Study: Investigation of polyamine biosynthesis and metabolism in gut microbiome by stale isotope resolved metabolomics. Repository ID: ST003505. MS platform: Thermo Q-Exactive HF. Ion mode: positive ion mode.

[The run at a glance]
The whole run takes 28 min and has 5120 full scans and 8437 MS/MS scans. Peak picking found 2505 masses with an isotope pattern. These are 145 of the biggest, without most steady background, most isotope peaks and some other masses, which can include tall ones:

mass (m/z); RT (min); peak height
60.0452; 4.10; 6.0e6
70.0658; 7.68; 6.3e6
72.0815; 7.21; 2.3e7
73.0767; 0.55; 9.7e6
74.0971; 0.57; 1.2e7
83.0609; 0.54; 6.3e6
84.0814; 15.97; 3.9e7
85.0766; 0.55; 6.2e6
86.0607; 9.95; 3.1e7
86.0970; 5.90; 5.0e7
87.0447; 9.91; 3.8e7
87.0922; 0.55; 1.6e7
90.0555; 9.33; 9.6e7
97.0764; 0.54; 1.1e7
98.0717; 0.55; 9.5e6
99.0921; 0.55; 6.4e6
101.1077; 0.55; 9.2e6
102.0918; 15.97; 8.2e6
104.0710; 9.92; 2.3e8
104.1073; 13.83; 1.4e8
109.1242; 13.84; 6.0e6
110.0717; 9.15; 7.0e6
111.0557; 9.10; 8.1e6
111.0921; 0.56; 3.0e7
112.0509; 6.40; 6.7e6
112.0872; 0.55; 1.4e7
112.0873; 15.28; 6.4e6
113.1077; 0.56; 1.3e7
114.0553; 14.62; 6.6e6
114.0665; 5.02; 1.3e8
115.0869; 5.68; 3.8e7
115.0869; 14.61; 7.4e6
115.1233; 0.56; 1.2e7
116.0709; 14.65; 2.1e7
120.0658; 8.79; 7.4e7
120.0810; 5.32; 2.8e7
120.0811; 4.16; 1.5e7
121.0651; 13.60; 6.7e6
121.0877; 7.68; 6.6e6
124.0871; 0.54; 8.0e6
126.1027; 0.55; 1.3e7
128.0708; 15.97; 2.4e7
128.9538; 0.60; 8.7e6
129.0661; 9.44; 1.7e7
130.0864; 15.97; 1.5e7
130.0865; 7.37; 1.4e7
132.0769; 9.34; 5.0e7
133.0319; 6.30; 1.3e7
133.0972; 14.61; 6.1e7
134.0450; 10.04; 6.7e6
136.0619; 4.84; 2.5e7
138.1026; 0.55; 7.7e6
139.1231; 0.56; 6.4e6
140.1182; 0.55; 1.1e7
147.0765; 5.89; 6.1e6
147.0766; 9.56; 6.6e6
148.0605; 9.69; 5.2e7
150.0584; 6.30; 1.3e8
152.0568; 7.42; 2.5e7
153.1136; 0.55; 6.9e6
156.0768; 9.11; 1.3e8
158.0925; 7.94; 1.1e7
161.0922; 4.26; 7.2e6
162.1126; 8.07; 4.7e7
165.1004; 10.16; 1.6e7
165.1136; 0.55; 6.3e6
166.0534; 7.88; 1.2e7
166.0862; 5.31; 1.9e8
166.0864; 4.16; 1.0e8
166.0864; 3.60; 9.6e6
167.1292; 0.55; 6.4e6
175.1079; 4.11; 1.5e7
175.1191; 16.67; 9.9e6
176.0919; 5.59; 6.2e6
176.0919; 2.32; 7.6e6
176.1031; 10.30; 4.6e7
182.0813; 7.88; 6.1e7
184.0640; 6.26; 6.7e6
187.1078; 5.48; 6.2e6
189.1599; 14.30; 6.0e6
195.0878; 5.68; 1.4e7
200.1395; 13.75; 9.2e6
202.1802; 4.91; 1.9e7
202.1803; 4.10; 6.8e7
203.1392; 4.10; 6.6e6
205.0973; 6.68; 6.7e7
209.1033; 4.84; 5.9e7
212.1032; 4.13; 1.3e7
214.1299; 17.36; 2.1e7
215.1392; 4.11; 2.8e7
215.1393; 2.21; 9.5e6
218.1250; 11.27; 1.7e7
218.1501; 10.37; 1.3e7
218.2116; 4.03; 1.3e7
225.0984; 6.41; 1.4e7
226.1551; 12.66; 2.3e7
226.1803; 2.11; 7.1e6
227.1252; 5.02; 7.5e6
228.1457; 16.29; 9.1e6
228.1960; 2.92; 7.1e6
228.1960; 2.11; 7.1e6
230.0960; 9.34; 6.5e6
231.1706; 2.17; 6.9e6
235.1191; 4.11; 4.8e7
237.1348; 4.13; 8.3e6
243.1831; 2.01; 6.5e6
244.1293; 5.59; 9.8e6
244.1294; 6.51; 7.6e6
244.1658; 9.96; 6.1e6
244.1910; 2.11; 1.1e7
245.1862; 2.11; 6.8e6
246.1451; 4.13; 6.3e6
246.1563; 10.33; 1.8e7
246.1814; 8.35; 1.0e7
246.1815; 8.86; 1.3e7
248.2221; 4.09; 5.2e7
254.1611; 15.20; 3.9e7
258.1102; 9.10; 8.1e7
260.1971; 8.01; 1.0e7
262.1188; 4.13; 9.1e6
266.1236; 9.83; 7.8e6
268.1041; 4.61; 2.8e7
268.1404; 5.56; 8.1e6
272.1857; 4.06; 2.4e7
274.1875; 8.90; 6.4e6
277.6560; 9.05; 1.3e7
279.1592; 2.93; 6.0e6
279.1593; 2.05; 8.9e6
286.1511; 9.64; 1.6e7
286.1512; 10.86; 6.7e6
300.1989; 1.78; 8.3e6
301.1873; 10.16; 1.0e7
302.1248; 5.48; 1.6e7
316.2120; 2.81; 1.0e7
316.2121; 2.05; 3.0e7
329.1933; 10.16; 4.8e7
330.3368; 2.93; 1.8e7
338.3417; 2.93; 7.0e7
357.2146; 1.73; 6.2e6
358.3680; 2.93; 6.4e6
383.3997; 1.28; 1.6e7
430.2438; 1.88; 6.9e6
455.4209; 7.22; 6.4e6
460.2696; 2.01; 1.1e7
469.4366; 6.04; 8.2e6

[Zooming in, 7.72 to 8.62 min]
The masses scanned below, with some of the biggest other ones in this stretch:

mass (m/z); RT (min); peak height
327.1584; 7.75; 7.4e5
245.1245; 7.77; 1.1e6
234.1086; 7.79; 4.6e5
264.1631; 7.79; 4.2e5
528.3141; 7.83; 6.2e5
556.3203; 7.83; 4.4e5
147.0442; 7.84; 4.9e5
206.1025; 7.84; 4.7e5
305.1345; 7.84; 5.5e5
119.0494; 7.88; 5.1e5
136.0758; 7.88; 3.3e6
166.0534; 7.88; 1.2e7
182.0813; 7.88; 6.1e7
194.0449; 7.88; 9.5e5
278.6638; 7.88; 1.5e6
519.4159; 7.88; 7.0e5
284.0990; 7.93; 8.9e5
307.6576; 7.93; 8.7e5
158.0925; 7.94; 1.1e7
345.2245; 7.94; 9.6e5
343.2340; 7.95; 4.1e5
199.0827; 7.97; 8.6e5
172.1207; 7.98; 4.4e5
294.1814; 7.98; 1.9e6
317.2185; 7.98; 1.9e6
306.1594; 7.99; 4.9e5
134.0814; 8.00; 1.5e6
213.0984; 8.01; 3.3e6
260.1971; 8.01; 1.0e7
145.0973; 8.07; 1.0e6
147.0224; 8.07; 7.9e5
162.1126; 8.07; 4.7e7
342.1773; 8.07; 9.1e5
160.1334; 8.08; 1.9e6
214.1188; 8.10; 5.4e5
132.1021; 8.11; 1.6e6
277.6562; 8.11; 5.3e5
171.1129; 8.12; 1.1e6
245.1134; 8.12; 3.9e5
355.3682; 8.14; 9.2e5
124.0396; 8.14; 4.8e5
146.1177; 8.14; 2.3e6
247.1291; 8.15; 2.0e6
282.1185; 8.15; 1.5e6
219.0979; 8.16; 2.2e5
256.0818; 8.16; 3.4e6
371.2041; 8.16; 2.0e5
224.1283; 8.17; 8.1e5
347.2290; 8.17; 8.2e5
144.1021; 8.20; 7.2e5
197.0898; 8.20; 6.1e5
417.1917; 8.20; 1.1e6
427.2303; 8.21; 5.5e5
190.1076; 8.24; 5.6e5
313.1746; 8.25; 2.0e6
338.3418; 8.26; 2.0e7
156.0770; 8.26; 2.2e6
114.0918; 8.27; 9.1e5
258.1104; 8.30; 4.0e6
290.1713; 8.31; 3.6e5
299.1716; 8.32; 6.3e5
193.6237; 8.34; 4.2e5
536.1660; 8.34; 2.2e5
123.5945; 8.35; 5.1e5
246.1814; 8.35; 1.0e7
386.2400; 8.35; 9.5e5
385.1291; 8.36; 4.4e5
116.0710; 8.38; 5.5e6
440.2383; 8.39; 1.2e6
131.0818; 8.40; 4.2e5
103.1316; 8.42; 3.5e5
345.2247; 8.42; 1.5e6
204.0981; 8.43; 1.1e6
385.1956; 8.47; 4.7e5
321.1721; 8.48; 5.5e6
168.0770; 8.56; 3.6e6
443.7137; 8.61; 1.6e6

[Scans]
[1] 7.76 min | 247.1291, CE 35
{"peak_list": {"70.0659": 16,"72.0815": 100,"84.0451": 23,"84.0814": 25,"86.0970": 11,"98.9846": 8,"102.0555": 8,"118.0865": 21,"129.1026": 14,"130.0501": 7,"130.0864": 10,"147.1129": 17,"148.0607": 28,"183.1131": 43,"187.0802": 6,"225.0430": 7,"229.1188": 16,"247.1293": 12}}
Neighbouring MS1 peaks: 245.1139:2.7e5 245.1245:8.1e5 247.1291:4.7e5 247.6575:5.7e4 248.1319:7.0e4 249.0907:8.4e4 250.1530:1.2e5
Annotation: [M+H]+ of C10H18N2O5; a weak lead is H-glu-val-oh, CC(C)C(NC(=O)C(N)CCC(=O)O)C(=O)O or something close to it. Likely class: Carboxylic acids and derivatives. This scan alone may not settle the call.
Assigned peaks:
247.1293: C10H19N2O5+ precursor
229.1188: C10H17N2O4+ loss of H2O
183.1131: C9H15N2O2+ loss of CH2O2 + H2O
148.0607: C5H10NO4+ loss of C5H9NO
147.1129: C6H15N2O2+ loss of C4H4O3
130.0864: C6H12NO2+ loss of C4H7NO3
130.0501: C5H8NO3+ loss of C5H11NO2
129.1026: C6H13N2O+ loss of C4H6O4
118.0865: C5H12NO2+ loss of C5H7NO3
102.0555: C4H8NO2+ loss of C6H11NO3
86.0970: C5H12N+ loss of C5H7NO5
84.0814: C5H10N+ loss of C5H9NO5
84.0451: C4H6NO+ loss of C6H13NO4
72.0815: C4H10N+ loss of C6H9NO5
70.0659: C4H8N+ loss of C6H11NO5
Ranked candidates for C10H18N2O5 [M+H]+:
H-glu-val-oh, CC(C)C(NC(=O)C(N)CCC(=O)O)C(=O)O 0.38
gamma-glutamylvaline, CC(C)C(NC(=O)CCC(N)C(=O)O)C(=O)O 0.10
something else 0.52

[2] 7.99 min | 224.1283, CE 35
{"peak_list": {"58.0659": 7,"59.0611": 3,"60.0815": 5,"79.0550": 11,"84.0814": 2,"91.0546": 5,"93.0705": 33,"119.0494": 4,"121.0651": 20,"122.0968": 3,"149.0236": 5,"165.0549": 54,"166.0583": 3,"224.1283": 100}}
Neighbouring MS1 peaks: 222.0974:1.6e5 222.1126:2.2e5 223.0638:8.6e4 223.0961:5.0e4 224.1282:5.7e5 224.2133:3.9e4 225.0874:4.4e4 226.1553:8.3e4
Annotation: Composition C12H18NO3+; not identified further.
Assigned peaks:
224.1283: C12H18NO3+ precursor
165.0549: C9H9O3+ loss of C3H9N
122.0968: C8H12N+ loss of C4H6O3
121.0651: C8H9O+ loss of C4H9NO2
119.0494: C8H7O+ loss of C4H11NO2
93.0705: C7H9+ loss of C5H9NO3
91.0546: C7H7+ loss of C5H11NO3
84.0814: C5H10N+ loss of C7H8O3
79.0550: C6H7+ loss of C6H11NO3
60.0815: C3H10N+ loss of C9H8O3
58.0659: C3H8N+ loss of C9H10O3

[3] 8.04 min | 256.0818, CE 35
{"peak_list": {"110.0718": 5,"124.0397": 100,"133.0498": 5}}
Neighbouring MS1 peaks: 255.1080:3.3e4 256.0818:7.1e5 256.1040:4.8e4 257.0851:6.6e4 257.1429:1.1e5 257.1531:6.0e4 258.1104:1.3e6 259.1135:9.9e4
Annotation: Composition C11H14NO6+; not identified further.
Assigned peaks:
133.0498: C5H9O4+ loss of C6H5NO2
124.0397: C6H6NO2+ loss of C5H8O4

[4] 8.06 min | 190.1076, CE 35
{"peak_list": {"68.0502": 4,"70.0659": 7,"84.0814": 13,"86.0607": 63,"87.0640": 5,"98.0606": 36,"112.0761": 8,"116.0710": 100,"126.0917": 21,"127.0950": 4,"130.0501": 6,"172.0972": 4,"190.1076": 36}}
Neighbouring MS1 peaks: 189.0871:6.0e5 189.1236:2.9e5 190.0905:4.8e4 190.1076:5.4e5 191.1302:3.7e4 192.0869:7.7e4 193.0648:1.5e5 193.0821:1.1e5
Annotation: Composition C8H16NO4+; not identified further. Likely class: Carboxylic acids and derivatives.
Assigned peaks:
190.1076: C8H16NO4+ precursor
172.0972: C8H14NO3+ loss of H2O
130.0501: C5H8NO3+ loss of C3H8O
126.0917: C7H12NO+ loss of CH2O2 + H2O
116.0710: C5H10NO2+ loss of C3H6O2
112.0761: C6H10NO+ loss of C2H6O3
98.0606: C5H8NO+ loss of C3H8O3
86.0607: C4H8NO+ loss of C4H8O3
84.0814: C5H10N+ loss of C3H6O4
70.0659: C4H8N+ loss of C4H8O4
68.0502: C4H6N+ loss of C4H10O4

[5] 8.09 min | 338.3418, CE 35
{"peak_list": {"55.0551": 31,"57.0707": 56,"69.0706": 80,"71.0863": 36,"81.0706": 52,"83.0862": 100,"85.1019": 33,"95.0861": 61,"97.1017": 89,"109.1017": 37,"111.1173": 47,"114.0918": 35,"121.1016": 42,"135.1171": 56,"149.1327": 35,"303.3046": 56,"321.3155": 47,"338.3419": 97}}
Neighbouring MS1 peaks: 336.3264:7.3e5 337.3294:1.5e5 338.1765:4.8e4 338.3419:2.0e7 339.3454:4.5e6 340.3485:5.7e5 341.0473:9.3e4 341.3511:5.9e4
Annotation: Composition C22H44NO+; not identified further. Likely class: Fatty Acyls.
Assigned peaks:
338.3419: C22H44NO+ precursor
321.3155: C22H41O+ loss of NH3
149.1327: C11H17+
135.1171: C10H15+
121.1016: C9H13+
114.0918: C6H12NO+
111.1173: C8H15+
109.1017: C8H13+
97.1017: C7H13+
95.0861: C7H11+
85.1019: C6H13+
83.0862: C6H11+
81.0706: C6H9+
71.0863: C5H11+
69.0706: C5H9+
57.0707: C4H9+
55.0551: C4H7+

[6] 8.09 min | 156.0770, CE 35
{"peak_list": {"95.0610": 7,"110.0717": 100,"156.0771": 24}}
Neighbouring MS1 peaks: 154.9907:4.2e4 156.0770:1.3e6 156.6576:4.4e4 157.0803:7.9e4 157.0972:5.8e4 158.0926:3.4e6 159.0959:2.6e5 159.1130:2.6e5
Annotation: Composition C6H10N3O2+; not identified further. Likely class: Carboxylic acids and derivatives. Possibly formed in the source.
Assigned peaks:
156.0771: C6H10N3O2+ precursor
110.0717: C5H8N3+ loss of CH2O2
95.0610: C5H7N2+ loss of CH3NO2

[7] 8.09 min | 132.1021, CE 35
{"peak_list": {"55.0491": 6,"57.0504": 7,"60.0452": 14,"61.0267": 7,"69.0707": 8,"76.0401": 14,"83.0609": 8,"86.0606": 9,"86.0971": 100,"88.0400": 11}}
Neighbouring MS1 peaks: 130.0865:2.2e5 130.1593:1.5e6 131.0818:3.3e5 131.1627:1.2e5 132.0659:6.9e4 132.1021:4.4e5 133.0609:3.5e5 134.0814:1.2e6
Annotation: Composition C6H14NO2+; not identified further. Likely class: Carboxylic acids and derivatives. Possibly formed in the source.
Assigned peaks:
88.0400: C3H6NO2+ loss of C3H8
86.0971: C5H12N+ loss of CH2O2
86.0606: C4H8NO+ loss of C2H6O
76.0401: C2H6NO2+ loss of C4H8
69.0707: C5H9+ loss of CH5NO2
60.0452: C2H6NO+ loss of C4H8O

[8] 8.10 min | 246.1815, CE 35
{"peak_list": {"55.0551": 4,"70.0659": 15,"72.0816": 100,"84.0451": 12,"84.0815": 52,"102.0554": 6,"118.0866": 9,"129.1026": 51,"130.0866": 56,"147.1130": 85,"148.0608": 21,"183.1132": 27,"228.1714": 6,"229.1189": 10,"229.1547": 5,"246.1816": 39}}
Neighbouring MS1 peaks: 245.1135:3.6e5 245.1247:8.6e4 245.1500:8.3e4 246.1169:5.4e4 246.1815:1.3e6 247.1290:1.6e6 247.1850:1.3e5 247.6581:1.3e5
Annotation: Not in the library, but it fragments like isoleucyl-lysine (CCC(C)C(N)C(=O)NC(CCCCN)C(=O)O) offset by -14.0157 = -CH2. 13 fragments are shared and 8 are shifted. Formula C11H23N3O3, [M+H]+. Reads as one CH2 fewer (demethylated form or lower homolog). The scaffold is a hypothesis.
Assigned peaks:
246.1816: C11H24N3O3+ precursor
229.1547: C11H21N2O3+ loss of NH3
228.1714: C11H22N3O2+ loss of H2O
183.1132: C9H15N2O2+
147.1130: C6H15N2O2+ loss of C5H9NO
130.0866: C6H12NO2+ loss of C5H12N2O
129.1026: C6H13N2O+ loss of C5H11NO2
118.0866: C5H12NO2+ loss of C6H12N2O
102.0554: C4H8NO2+ loss of C7H16N2O
84.0815: C5H10N+ loss of C6H14N2O3
84.0451: C4H6NO+ loss of C7H18N2O2
72.0816: C4H10N+ loss of C7H14N2O3
70.0659: C4H8N+ loss of C7H16N2O3
55.0551: C4H7+ loss of C7H17N3O3

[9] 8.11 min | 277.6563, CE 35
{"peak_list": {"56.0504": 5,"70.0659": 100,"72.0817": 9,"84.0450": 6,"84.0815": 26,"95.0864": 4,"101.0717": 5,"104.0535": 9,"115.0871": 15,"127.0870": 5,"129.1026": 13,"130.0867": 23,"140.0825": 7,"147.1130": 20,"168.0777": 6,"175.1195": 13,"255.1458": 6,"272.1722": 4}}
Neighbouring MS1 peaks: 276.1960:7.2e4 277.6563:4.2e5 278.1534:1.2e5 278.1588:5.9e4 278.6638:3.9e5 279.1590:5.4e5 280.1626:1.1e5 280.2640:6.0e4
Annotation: By mass alone: 70.0659 C4H8N+. Possible markers: 70.0659 (proline immonium).

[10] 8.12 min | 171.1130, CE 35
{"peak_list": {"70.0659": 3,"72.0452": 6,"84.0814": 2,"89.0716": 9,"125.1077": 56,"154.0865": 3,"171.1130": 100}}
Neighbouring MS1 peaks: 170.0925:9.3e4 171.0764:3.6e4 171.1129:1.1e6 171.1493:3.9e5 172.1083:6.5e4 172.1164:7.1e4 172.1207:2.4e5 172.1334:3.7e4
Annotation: Likely formula C8H14N2O2 ([M+H]+, ion C8H15N2O2+). Likely class: Carboxylic acids and derivatives.
Assigned peaks:
171.1130: C8H15N2O2+ precursor
154.0865: C8H12NO2+ loss of NH3
125.1077: C7H13N2+ loss of CH2O2
89.0716: C3H9N2O+ loss of C5H6O
84.0814: C5H10N+ loss of C3H5NO2
72.0452: C3H6NO+ loss of C5H9NO
70.0659: C4H8N+ loss of C4H7NO2

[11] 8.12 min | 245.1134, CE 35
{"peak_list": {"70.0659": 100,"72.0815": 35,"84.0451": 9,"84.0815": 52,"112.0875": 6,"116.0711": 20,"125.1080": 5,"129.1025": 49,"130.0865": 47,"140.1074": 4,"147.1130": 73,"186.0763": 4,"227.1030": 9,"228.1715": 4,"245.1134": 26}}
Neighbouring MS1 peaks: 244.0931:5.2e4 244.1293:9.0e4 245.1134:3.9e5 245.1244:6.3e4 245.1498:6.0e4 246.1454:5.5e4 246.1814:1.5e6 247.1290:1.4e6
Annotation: Likely formula C10H16N2O5 ([M+H]+, ion C10H17N2O5+). Likely class: Carboxylic acids and derivatives.
Assigned peaks:
245.1134: C10H17N2O5+ precursor
227.1030: C10H15N2O4+ loss of H2O
186.0763: C8H12NO4+ loss of C2H5NO
147.1130: C6H15N2O2+ loss of C4H2O3
140.1074: C8H14NO+ loss of C2H3NO4
130.0865: C6H12NO2+ loss of C4H5NO3
129.1025: C6H13N2O+ loss of C4H4O4
125.1080: C7H13N2+ loss of C3H4O5
116.0711: C5H10NO2+ loss of C5H7NO3
84.0815: C5H10N+ loss of C5H7NO5
84.0451: C4H6NO+ loss of C6H11NO4
72.0815: C4H10N+ loss of C6H7NO5
70.0659: C4H8N+ loss of C6H9NO5
Ranked candidates for C10H16N2O5 [M+H]+:
Prolylglutamic acid, O=C(O)CCC(NC(=O)C1CCCN1)C(=O)O 0.06
6-amino-2-[[(Z)-3-carboxyprop-2-enoyl]amino]hexanoic acid, NCCCCC(NC(=O)C=CC(=O)O)C(=O)O 0.04
something else 0.90

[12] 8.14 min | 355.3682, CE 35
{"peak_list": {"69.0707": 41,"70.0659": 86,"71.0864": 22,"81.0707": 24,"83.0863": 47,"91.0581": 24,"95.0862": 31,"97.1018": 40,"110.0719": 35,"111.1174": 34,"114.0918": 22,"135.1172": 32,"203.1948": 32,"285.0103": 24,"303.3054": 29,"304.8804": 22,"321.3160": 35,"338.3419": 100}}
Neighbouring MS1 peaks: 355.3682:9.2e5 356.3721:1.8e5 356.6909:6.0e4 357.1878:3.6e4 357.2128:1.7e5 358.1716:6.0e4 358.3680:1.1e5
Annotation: Tentatively the lipid FA 22:1 amide (C22H43NO, [M+NH4]+).
Assigned peaks:
338.3419: C22H44NO+ loss of NH3
135.1172: C10H15+
114.0918: C6H12NO+
111.1174: C8H15+
97.1018: C7H13+
95.0862: C7H11+
83.0863: C6H11+
81.0707: C6H9+
71.0864: C5H11+
70.0659: C4H8N+
69.0707: C5H9+

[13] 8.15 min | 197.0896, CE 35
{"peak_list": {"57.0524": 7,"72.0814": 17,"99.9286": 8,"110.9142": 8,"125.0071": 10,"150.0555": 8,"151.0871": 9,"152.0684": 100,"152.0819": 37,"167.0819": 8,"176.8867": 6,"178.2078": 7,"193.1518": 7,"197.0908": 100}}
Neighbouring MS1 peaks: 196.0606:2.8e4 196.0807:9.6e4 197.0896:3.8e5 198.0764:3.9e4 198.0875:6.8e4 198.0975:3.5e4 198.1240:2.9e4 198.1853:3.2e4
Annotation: Likely formula C7H14N2O3 ([M+Na]+, ion C7H14N2NaO3+). Likely class: Carboxylic acids and derivatives. Another ion of the same compound would help confirm this.
Assigned peaks:
197.0908: C7H14N2NaO3+ precursor
152.0684: C6H11NNaO2+ loss of CH3NO
72.0814: C4H10N+ loss of C3H4NNaO3

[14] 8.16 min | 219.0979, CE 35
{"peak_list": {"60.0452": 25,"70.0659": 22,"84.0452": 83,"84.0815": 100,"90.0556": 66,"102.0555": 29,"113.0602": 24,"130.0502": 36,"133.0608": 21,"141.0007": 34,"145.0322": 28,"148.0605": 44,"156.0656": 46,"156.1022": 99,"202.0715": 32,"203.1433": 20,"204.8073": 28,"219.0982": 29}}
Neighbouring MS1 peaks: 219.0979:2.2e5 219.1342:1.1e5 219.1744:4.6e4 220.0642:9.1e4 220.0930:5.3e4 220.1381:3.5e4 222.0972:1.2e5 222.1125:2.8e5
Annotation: Likely formula C8H14N2O5 ([M+H]+, ion C8H15N2O5+). Likely class: Carboxylic acids and derivatives.
Assigned peaks:
219.0982: C8H15N2O5+ precursor
202.0715: C8H12NO5+ loss of NH3
156.0656: C7H10NO3+ loss of CH5NO2
148.0605: C5H10NO4+ loss of C3H5NO
133.0608: C4H9N2O3+ loss of C4H6O2
130.0502: C5H8NO3+ loss of C3H7NO2
113.0602: C6H9O2+ loss of C2H6N2O3
102.0555: C4H8NO2+ loss of C4H7NO3
90.0556: C3H8NO2+ loss of C5H7NO3
84.0815: C5H10N+ loss of C3H5NO5
84.0452: C4H6NO+ loss of C4H9NO4
70.0659: C4H8N+ loss of C4H7NO5
60.0452: C2H6NO+ loss of C6H9NO4
Ranked candidates for C8H14N2O5 [M+H]+:
CC(NC(=O)CCC(N)C(=O)O)C(=O)O 0.11
something else 0.89

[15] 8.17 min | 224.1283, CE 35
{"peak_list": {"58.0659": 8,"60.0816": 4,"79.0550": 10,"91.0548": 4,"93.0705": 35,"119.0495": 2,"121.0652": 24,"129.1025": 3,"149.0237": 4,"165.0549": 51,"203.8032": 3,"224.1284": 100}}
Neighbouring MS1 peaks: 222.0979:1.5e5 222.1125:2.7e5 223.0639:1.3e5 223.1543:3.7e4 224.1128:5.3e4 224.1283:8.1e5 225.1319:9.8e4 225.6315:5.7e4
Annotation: Composition C12H18NO3+; not identified further.
Assigned peaks:
224.1284: C12H18NO3+ precursor
165.0549: C9H9O3+ loss of C3H9N
121.0652: C8H9O+ loss of C4H9NO2
119.0495: C8H7O+ loss of C4H11NO2
93.0705: C7H9+ loss of C5H9NO3
91.0548: C7H7+ loss of C5H11NO3
79.0550: C6H7+ loss of C6H11NO3
60.0816: C3H10N+ loss of C9H8O3
58.0659: C3H8N+ loss of C9H10O3
Ranked candidates for C12H18NO3 [M]+:
tyrosine betaine, C[N+](C)(C)C(Cc1ccc(O)cc1)C(=O)O 0.10
C[N+](C)(C)CC(OC(=O)O)c1ccccc1 (in silico) 0.05
something else 0.85

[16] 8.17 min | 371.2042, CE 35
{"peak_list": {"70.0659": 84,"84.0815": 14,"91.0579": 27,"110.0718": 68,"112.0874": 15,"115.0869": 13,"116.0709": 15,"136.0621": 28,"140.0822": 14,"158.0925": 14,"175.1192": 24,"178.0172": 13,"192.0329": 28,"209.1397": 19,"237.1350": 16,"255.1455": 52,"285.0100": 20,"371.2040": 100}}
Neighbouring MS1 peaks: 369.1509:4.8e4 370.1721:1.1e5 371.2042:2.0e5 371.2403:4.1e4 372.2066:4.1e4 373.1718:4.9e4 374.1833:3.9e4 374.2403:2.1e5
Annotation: Candidate ion formulas, none certain: C15H27N6O5+, score 0.38. By mass alone: 158.0925 C6H12N3O2+, 140.0822 C6H10N3O+, 136.0621 C5H6N5+, 116.0709 C5H10NO2+, 115.0869 C5H11N2O+, 112.0874 C5H10N3+, 110.0718 C5H8N3+, 84.0815 C5H10N+, 70.0659 C4H8N+. Possible markers: 136.0621 (protonated adenine), 110.0718 (histidine immonium), 84.0815 (lysine or pipecolate immonium).

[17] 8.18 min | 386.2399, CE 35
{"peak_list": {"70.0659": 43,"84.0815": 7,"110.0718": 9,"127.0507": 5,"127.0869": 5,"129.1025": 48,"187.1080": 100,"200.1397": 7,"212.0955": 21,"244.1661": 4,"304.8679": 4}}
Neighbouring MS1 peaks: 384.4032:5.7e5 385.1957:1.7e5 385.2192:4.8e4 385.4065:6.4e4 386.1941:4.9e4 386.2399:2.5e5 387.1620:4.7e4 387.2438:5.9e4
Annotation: Likely formula C17H31N5O5 ([M+H]+, ion C17H32N5O5+). Likely class: Polypeptides.
Assigned peaks:
244.1661: C11H22N3O3+ loss of C6H10N2O2
212.0955: C13H12N2O+•
200.1397: C9H18N3O2+ loss of C8H14N2O3
187.1080: C8H15N2O3+ loss of C9H17N3O2
129.1025: C6H13N2O+
127.0869: C6H11N2O+
127.0507: C5H7N2O2+
110.0718: C5H8N3+
84.0815: C5H10N+
70.0659: C4H8N+
Ranked candidates for C17H31N5O5 [M+H]+:
CC(NC(=O)C1CCCN1C(=O)C(C)NC(=O)C(N)CCCCN)C(=O)O (in silico) 0.14
CC(N)C(=O)NC(CCCCN)C(=O)N1CCCC1C(=O)NC(C)C(=O)O (in silico) 0.03
something else 0.83

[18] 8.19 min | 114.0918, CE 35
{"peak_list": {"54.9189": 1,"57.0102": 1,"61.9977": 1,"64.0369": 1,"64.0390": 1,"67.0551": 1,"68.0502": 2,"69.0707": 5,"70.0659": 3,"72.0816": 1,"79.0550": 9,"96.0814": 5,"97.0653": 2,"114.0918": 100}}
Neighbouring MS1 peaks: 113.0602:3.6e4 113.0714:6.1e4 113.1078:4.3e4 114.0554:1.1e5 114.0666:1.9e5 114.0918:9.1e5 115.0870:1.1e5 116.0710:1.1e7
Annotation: Composition C6H12NO+; not identified further.
Assigned peaks:
114.0918: C6H12NO+ precursor
97.0653: C6H9O+ loss of NH3
96.0814: C6H10N+ loss of H2O
79.0550: C6H7+ loss of H2O + NH3
72.0816: C4H10N+ loss of C2H2O
70.0659: C4H8N+ loss of C2H4O
69.0707: C5H9+ loss of CH3NO
68.0502: C4H6N+ loss of C2H6O
67.0551: C5H7+ loss of CH5NO

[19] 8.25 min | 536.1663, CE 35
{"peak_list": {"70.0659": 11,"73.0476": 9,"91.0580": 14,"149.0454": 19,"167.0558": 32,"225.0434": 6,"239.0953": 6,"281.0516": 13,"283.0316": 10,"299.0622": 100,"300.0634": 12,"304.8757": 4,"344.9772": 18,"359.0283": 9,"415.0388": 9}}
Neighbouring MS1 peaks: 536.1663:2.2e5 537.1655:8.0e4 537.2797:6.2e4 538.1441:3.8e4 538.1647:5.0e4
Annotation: By mass alone: 149.0454 C5H9O5+, 70.0659 C4H8N+.

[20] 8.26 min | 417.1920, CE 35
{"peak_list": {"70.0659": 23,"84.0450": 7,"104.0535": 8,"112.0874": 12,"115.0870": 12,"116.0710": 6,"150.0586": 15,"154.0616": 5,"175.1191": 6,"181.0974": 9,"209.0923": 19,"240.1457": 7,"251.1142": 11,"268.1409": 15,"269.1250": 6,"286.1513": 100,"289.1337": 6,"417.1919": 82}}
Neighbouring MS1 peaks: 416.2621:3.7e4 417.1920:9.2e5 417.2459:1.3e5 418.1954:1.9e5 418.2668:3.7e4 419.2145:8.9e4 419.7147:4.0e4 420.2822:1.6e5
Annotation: [M+H-H2O]+ of C16H30N6O6S; a weak lead is Glu-Arg-Met, CSCCC(NC(=O)C(CCCN=C(N)N)NC(=O)C(N)CCC(=O)O)C(=O)O or something close to it.
Assigned peaks:
417.1919: C16H29N6O5S+ precursor
289.1337: C11H21N4O3S+ loss of C5H8N2O2
286.1513: C11H20N5O4+ loss of C5H9NOS
269.1250: C11H17N4O4+ loss of C5H12N2OS
268.1409: C11H18N5O3+ loss of C5H11NO2S
251.1142: C11H15N4O3+ loss of C5H14N2O2S
240.1457: C10H18N5O2+ loss of C6H11NO3S
209.0923: C10H13N2O3+
181.0974: C9H13N2O2+
175.1191: C6H15N4O2+
154.0616: C6H8N3O2+
150.0586: C5H12NO2S+
116.0710: C5H10NO2+
115.0870: C5H11N2O+
112.0874: C5H10N3+
104.0535: C4H10NS+
84.0450: C4H6NO+
70.0659: C4H8N+
Ranked candidates:
Glu-Arg-Met, CSCCC(NC(=O)C(CCCN=C(N)N)NC(=O)C(N)CCC(=O)O)C(=O)O as [M+H-H2O]+ 0.28
CSCCC(NC(=O)C(CCCNC(=N)N)NC(=O)C1CCC(=O)N1)C(=O)O as [M+H]+ (in silico) 0.04
something else 0.68

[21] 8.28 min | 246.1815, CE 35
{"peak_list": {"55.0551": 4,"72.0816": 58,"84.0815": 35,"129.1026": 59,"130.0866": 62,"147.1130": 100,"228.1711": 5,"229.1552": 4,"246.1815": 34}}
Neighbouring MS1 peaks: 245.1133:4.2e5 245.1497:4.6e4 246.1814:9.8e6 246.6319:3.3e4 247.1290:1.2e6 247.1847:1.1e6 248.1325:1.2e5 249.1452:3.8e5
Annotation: [M+H]+ of C11H23N3O3; a weak lead is Valyllysine, CC(C)C(N)C(=O)NC(CCCCN)C(=O)O or something close to it. Likely class: Carboxylic acids and derivatives.
Assigned peaks:
246.1815: C11H24N3O3+ precursor
229.1552: C11H21N2O3+ loss of NH3
228.1711: C11H22N3O2+ loss of H2O
147.1130: C6H15N2O2+ loss of C5H9NO
130.0866: C6H12NO2+ loss of C5H12N2O
129.1026: C6H13N2O+ loss of C5H11NO2
84.0815: C5H10N+ loss of C6H14N2O3
72.0816: C4H10N+ loss of C7H14N2O3
55.0551: C4H7+ loss of C7H17N3O3

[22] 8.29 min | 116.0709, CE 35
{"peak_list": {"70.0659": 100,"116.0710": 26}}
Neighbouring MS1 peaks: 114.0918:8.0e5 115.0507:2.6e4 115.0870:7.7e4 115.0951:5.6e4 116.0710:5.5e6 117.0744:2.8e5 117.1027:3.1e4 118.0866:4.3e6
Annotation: Likely Proline, O=C(O)C1CCCN1 or a close isomer (C5H9NO2, [M+H]+). Likely class: Carboxylic acids and derivatives.
Assigned peaks:
116.0710: C5H10NO2+ precursor
70.0659: C4H8N+ loss of CH2O2
Ranked candidates for C5H9NO2 [M+H]+:
Proline, O=C(O)C1CCCN1 0.31
something else 0.69

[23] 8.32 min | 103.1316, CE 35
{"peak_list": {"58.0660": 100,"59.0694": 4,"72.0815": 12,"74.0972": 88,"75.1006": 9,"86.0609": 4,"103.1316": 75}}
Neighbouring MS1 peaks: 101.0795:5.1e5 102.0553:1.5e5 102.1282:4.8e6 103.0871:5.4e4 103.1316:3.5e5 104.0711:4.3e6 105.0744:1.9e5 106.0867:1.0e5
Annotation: No confident match or formula.

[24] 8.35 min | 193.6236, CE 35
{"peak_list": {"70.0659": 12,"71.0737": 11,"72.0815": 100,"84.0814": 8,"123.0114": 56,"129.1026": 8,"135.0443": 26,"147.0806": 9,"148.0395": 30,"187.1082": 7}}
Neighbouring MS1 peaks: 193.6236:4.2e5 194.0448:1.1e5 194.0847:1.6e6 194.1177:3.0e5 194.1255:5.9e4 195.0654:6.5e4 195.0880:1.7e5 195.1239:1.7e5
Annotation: Unassigned. The spectrum may be mixed.

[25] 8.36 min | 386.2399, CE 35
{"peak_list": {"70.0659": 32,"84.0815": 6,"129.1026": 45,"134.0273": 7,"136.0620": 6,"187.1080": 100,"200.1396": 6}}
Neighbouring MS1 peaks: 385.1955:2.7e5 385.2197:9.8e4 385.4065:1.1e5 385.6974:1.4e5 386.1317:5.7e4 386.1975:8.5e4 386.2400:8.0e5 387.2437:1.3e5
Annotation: Likely formula C17H31N5O5 ([M+H]+, ion C17H32N5O5+). Likely class: Polypeptides.
Assigned peaks:
200.1396: C9H18N3O2+ loss of C8H14N2O3
187.1080: C8H15N2O3+ loss of C9H17N3O2
136.0620: C5H6N5+
129.1026: C6H13N2O+
84.0815: C5H10N+
70.0659: C4H8N+
Ranked candidates for C17H31N5O5 [M+H]+:
CC(NC(=O)C1CCCN1C(=O)C(C)NC(=O)C(N)CCCCN)C(=O)O (in silico) 0.14
CC(N)C(=O)NC(CCCCN)C(=O)N1CCCC1C(=O)NC(C)C(=O)O (in silico) 0.03
something else 0.83

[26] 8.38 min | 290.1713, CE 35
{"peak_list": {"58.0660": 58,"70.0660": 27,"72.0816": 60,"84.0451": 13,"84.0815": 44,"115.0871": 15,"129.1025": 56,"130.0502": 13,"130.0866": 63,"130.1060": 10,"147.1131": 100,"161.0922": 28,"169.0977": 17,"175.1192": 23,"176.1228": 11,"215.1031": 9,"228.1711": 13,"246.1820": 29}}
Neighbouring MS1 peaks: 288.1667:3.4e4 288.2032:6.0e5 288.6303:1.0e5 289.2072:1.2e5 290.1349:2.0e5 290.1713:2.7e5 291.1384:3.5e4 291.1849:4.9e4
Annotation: Candidate ion formulas, none certain: C12H24N3O5+, score 0.45. Losses from the precursor: CO2 to 246.1820. By mass alone: 169.0977 C8H13N2O2+, 161.0922 C6H13N2O3+, 147.1131 C6H15N2O2+, 130.0866 C6H12NO2+, 130.0502 C5H8NO3+, 129.1025 C6H13N2O+, 115.0871 C5H11N2O+, 84.0815 C5H10N+, 84.0451 C4H6NO+, 72.0816 C4H10N+, 70.0660 C4H8N+. Possible markers: 84.0815 (lysine or pipecolate immonium), 70.0660 (proline immonium).

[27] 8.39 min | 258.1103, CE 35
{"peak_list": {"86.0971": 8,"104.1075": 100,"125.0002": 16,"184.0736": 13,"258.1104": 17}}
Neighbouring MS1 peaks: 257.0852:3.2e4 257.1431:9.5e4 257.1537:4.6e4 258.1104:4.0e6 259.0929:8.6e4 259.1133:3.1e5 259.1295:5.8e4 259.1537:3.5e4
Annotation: C8H20NO6P, seen as [M+H]+. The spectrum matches Glycero-3-phosphocholine, C[N+](C)(C)CCOP(=O)([O-])OCC(O)CO (MSI level 2). Belongs to Lipids and lipid-like molecules / Glycerophospholipids.
Assigned peaks:
258.1104: C8H21NO6P+ precursor
184.0736: C5H15NO4P+ loss of C3H6O2
125.0002: C2H6O4P+ loss of C6H15NO2
104.1075: C5H14NO+ loss of C3H7O5P
86.0971: C5H12N+ loss of C3H9O6P

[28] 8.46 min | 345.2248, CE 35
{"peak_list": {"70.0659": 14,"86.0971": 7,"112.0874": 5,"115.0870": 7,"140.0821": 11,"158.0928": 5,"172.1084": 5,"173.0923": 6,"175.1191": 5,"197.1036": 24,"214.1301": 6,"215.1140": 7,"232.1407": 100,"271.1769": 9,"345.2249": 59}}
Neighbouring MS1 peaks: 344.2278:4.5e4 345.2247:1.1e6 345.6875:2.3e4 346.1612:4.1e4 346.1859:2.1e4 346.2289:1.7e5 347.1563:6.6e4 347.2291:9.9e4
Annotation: [M+H]+ of C14H28N6O4; a weak lead is Gly-Arg-Ile, CCC(C)C(NC(=O)C(CCCN=C(N)N)NC(=O)CN)C(=O)O or something close to it. Likely class: Polypeptides.
Assigned peaks:
345.2249: C14H29N6O4+ precursor
271.1769: C12H23N4O3+ loss of C2H6N2O
232.1407: C8H18N5O3+ loss of C6H11NO
215.1140: C8H15N4O3+ loss of C6H14N2O
214.1301: C8H16N5O2+ loss of C6H13NO2
197.1036: C8H13N4O2+ loss of C6H16N2O2
175.1191: C6H15N4O2+ loss of C8H14N2O2
173.0923: C7H13N2O3+ loss of C7H16N4O
172.1084: C7H14N3O2+ loss of C7H15N3O2
158.0928: C6H12N3O2+ loss of C8H17N3O2
140.0821: C6H10N3O+
115.0870: C5H11N2O+
112.0874: C5H10N3+
86.0971: C5H12N+
70.0659: C4H8N+

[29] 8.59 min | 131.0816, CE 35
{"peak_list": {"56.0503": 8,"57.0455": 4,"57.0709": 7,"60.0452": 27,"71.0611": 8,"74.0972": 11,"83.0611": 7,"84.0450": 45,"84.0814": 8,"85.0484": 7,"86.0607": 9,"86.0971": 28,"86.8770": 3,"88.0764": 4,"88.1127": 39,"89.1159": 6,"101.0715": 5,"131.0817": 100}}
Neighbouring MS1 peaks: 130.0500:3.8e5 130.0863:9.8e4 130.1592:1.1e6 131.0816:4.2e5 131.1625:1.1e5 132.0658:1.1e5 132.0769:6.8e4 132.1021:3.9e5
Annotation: Composition C5H11N2O2+; not identified further.
Assigned peaks:
131.0817: C5H11N2O2+ precursor
101.0715: C4H9N2O+ loss of CH2O
88.0764: C4H10NO+ loss of HNCO
86.0607: C4H8NO+ loss of CH3NO
84.0450: C4H6NO+ loss of CH5NO
83.0611: C4H7N2+ loss of CH4O2
71.0611: C3H7N2+ loss of C2H4O2
60.0452: C2H6NO+ loss of C3H5NO
57.0709: C4H9+ loss of CH2N2O2
57.0455: C2H5N2+ loss of C3H6O2
56.0503: C3H6N+ loss of C2H5NO2

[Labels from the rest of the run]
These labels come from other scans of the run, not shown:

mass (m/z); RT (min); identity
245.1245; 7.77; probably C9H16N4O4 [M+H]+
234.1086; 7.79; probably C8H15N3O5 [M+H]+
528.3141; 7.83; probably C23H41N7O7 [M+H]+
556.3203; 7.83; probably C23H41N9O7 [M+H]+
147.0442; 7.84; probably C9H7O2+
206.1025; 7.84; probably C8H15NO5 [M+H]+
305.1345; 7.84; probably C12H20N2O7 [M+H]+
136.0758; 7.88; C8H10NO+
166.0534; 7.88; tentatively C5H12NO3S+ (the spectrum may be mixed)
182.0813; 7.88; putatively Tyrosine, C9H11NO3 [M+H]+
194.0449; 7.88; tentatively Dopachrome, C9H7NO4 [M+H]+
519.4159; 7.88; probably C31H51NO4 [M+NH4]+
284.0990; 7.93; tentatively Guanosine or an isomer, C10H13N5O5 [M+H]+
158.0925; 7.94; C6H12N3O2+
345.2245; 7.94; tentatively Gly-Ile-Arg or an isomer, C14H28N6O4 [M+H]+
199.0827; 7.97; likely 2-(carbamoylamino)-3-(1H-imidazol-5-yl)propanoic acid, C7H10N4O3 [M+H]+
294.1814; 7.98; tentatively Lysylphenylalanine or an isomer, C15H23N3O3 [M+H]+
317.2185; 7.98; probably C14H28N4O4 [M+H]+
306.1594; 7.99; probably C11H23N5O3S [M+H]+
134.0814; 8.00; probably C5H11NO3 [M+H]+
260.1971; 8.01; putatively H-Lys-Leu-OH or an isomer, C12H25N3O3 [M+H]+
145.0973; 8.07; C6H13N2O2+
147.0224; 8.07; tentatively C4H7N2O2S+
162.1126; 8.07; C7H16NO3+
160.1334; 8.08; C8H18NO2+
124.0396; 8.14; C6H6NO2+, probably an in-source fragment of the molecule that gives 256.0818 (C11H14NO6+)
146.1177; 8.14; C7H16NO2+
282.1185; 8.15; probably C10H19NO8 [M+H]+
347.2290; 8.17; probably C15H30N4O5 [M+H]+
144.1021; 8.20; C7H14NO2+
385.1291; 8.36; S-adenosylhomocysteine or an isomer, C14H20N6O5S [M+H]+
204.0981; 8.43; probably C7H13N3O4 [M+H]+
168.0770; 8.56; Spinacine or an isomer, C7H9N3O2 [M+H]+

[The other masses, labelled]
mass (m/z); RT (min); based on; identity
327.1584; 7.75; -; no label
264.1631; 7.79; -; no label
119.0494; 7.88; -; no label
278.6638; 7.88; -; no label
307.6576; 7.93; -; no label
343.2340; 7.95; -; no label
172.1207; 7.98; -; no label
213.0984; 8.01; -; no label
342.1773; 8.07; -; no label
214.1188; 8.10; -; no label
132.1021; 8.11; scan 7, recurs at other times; C6H14NO2+ (perhaps background, or a peak's tail)
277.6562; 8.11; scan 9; no label
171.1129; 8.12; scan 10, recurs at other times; probably C8H14N2O2 [M+H]+ (perhaps background, or a peak's tail)
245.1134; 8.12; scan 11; probably C10H16N2O5 [M+H]+
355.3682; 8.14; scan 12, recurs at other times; tentatively FA 22:1 amide, C22H43NO [M+NH4]+, usually a lab contaminant (perhaps background, or a peak's tail)
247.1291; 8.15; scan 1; tentatively H-glu-val-oh or an isomer, C10H18N2O5 [M+H]+
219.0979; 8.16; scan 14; probably C8H14N2O5 [M+H]+
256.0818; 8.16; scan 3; C11H14NO6+
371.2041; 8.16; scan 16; no label
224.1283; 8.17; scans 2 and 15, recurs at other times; C12H18NO3+ (perhaps background, or a peak's tail)
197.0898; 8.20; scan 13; probably C7H14N2O3 [M+Na]+
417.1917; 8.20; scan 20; tentatively Glu-Arg-Met or an isomer, C16H30N6O6S [M+H-H2O]+
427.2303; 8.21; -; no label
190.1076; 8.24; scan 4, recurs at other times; C8H16NO4+ (perhaps background, or a peak's tail)
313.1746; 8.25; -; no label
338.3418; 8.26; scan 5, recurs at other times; C22H44NO+ (perhaps background, or a peak's tail)
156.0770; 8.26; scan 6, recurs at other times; C6H10N3O2+ (perhaps background, or a peak's tail)
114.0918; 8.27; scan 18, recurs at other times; C6H12NO+ (perhaps background, or a peak's tail)
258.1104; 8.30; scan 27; putatively Glycero-3-phosphocholine, C8H20NO6P [M+H]+
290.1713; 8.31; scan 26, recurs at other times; no label (perhaps background, or a peak's tail)
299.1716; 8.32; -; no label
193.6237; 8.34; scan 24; no label
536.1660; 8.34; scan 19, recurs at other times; no label (perhaps background, or a peak's tail)
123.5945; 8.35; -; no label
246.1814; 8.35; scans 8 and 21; tentatively Valyllysine or an isomer, C11H23N3O3 [M+H]+
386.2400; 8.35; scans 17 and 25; probably C17H31N5O5 [M+H]+
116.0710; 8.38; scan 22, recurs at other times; likely Proline or an isomer, C5H9NO2 [M+H]+ (perhaps background, or a peak's tail)
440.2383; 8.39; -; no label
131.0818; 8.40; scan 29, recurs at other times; C5H11N2O2+ (perhaps background, or a peak's tail)
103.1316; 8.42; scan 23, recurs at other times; no label (perhaps background, or a peak's tail)
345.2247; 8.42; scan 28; tentatively Gly-Arg-Ile or an isomer, C14H28N6O4 [M+H]+
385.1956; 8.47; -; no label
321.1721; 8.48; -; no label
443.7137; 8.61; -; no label